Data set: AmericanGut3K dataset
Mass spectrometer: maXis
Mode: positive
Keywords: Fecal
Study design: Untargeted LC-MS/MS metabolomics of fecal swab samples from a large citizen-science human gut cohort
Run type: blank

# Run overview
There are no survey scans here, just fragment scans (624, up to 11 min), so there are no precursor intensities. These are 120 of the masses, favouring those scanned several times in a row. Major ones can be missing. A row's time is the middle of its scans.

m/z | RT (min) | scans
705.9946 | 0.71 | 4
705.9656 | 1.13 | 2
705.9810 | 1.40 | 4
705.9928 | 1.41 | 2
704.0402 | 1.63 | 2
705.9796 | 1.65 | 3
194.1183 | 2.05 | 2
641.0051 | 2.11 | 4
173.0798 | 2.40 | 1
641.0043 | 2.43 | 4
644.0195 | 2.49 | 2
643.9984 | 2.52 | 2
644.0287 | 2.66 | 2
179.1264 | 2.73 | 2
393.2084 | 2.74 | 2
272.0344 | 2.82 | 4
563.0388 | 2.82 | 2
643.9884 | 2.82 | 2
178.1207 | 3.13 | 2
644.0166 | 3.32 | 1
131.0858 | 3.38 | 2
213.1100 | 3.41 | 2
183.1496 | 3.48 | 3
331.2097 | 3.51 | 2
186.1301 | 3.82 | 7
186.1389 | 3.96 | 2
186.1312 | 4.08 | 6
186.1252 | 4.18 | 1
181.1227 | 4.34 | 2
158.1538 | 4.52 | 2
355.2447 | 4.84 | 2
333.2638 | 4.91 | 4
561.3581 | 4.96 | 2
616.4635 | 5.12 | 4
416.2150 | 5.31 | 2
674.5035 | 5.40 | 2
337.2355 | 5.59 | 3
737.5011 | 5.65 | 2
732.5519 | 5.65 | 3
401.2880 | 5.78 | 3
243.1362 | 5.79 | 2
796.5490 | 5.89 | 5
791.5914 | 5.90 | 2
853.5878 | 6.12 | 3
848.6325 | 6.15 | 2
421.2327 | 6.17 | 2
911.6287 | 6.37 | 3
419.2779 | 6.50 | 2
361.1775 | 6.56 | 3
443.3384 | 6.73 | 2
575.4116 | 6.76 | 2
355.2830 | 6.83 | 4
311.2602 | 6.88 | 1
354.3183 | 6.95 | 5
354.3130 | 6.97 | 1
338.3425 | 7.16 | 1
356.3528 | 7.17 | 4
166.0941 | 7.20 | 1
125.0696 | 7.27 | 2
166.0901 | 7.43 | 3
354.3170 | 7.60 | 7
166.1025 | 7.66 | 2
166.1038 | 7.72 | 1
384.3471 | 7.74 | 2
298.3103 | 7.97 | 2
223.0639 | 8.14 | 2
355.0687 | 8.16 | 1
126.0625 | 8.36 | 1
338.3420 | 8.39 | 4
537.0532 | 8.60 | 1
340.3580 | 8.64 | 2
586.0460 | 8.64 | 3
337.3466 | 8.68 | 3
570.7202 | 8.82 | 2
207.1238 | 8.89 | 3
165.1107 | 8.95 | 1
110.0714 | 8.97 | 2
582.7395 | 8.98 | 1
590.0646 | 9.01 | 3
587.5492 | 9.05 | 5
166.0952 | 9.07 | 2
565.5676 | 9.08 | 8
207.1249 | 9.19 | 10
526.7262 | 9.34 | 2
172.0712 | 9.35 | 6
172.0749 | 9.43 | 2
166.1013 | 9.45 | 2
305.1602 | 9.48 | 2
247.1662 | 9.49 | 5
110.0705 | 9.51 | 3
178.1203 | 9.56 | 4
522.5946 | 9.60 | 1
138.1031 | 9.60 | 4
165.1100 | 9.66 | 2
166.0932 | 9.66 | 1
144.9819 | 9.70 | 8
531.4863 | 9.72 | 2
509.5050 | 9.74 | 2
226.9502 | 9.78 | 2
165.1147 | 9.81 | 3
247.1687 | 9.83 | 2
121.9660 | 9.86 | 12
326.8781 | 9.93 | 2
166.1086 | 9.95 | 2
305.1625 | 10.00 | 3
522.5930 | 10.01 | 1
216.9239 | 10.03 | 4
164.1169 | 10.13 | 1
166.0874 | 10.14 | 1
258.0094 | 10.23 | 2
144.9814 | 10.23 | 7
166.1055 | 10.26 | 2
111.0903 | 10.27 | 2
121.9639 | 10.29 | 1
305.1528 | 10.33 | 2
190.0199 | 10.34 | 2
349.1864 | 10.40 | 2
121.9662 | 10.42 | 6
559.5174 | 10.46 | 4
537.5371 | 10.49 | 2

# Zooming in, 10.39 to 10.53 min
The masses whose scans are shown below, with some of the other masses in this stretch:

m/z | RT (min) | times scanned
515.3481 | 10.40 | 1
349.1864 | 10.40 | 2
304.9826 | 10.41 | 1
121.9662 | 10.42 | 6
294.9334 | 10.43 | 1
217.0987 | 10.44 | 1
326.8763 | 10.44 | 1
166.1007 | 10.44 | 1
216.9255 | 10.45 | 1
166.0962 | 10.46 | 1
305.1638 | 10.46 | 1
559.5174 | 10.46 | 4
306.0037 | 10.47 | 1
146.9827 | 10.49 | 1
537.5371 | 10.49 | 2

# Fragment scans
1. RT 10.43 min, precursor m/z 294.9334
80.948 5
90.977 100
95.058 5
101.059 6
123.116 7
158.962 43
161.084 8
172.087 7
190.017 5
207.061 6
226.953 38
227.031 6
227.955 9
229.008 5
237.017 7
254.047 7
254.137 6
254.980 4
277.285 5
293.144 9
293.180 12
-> Likely inorganic or metal-containing ion.

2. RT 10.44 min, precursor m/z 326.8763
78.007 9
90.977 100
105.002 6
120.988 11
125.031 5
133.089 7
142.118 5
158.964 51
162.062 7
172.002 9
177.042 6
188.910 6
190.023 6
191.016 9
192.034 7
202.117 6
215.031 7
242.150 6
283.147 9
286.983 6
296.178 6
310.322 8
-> Reads as salt cluster ion (C2H6O6Cl2Na4K+). This scan alone may not settle the call.

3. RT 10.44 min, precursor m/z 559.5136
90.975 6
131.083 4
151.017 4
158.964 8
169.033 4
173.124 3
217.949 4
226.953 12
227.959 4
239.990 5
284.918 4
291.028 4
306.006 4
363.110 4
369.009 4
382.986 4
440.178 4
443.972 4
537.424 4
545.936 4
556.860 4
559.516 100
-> Best ion formula, uncertain: C34H68N2NaO2+. Another ion of the same compound would help confirm this.

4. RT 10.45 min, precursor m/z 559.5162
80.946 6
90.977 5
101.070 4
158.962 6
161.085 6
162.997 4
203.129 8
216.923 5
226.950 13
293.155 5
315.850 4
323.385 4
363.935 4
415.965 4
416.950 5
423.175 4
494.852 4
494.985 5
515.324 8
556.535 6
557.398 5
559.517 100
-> Best ion formula, uncertain: C34H68N2NaO2+. Another ion of the same compound would help confirm this.

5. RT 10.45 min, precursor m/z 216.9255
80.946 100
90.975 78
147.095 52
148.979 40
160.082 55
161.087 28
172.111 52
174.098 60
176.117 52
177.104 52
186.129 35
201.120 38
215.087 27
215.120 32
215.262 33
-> Likely inorganic or metal-containing ion. This scan alone may not settle the call.

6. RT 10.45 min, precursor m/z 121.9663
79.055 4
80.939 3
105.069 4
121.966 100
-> Likely inorganic or metal-containing ion. This scan alone may not settle the call.

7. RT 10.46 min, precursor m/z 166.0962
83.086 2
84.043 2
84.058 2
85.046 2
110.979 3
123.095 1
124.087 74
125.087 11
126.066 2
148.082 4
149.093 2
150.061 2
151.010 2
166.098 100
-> Likely formula C8H11N3O ([M+H]+, ion C8H12N3O+).
Chance of each structure for C8H11N3O [M+H]+: N-(2,5-dimethylpyrimidin-4-yl)acetamide, CC(=O)Nc1nc(C)ncc1C (in silico), p=0.09; CC(=O)Nc1cnc(C)nc1C (in silico), p=0.04; CC(=O)Nc1nc(C)cnc1C (in silico), p=0.04; other, p=0.83
Assigned peaks: 124.087 C6H10N3+ loss of C2H2O; 166.098 precursor

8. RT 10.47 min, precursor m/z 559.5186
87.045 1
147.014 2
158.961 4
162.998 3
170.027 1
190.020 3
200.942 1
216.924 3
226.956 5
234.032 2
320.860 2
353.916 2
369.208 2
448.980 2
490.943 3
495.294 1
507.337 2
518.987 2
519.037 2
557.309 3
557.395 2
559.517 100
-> Best ion formula, uncertain: C34H68N2NaO2+. Another ion of the same compound would help confirm this.

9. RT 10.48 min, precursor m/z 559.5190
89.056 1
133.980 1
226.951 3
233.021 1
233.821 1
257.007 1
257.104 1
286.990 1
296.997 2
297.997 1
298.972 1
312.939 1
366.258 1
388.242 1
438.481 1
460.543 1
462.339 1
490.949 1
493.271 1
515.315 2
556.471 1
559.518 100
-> Best ion formula, uncertain: C34H68N2NaO2+. Another ion of the same compound would help confirm this.

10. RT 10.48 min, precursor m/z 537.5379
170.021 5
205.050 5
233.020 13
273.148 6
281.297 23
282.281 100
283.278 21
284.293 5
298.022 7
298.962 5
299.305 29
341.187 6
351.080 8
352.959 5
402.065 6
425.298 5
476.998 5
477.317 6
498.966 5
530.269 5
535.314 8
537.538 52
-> Best ion formula, uncertain: C34H69N2O2+. This scan alone may not settle the call.

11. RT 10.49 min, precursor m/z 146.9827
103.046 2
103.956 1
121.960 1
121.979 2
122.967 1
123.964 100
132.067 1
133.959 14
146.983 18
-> Likely inorganic or metal-containing ion.

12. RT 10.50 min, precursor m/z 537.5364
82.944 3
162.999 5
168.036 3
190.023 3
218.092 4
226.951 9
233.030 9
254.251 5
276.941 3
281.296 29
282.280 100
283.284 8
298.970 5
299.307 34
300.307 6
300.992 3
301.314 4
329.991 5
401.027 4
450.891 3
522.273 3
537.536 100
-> Likely formula C34H68N2O2 ([M+H]+, ion C34H69N2O2+). Likely class: Fatty Acyls.
Chance of each structure for C34H68N2O2 [M+H]+: N-[2-(hexadecanoylamino)ethyl]hexadecanamide, CCCCCCCCCCCCCCCC(=O)NCCNC(=O)CCCCCCCCCCCCCCC, p=0.38; 2-hexyl-N-[2-(2-hexyldecanoylamino)ethyl]decanamide, CCCCCCCCC(CCCCCC)C(=O)NCCNC(=O)C(CCCCCC)CCCCCCCC, p=0.04; other, p=0.58
Assigned peaks: 281.296 C18H37N2+; 282.280 C18H36NO+; 299.307 C18H39N2O+; 537.536 precursor

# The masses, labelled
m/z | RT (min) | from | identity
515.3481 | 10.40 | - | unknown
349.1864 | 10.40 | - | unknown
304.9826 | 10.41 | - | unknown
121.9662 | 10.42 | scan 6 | probably an inorganic or metal-containing ion
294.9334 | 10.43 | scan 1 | probably an inorganic or metal-containing ion
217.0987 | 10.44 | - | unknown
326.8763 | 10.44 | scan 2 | probably a salt cluster ion
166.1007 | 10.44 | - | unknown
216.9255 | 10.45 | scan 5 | probably an inorganic or metal-containing ion
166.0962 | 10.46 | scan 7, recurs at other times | probably C8H11N3O [M+H]+ (perhaps background, or a peak's tail)
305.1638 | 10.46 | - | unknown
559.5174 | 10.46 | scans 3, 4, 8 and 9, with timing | probably [M+Na]+ of the molecule that gives 537.5371 (C34H68N2O2)
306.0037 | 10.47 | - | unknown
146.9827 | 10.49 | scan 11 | probably an inorganic or metal-containing ion
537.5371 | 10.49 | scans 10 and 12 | probably C34H68N2O2 [M+H]+

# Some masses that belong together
- At 10.49 min, 2 masses probably come from one molecule, C34H68N2O2: 537.5371 [M+H]+ and 559.5174 [M+Na]+.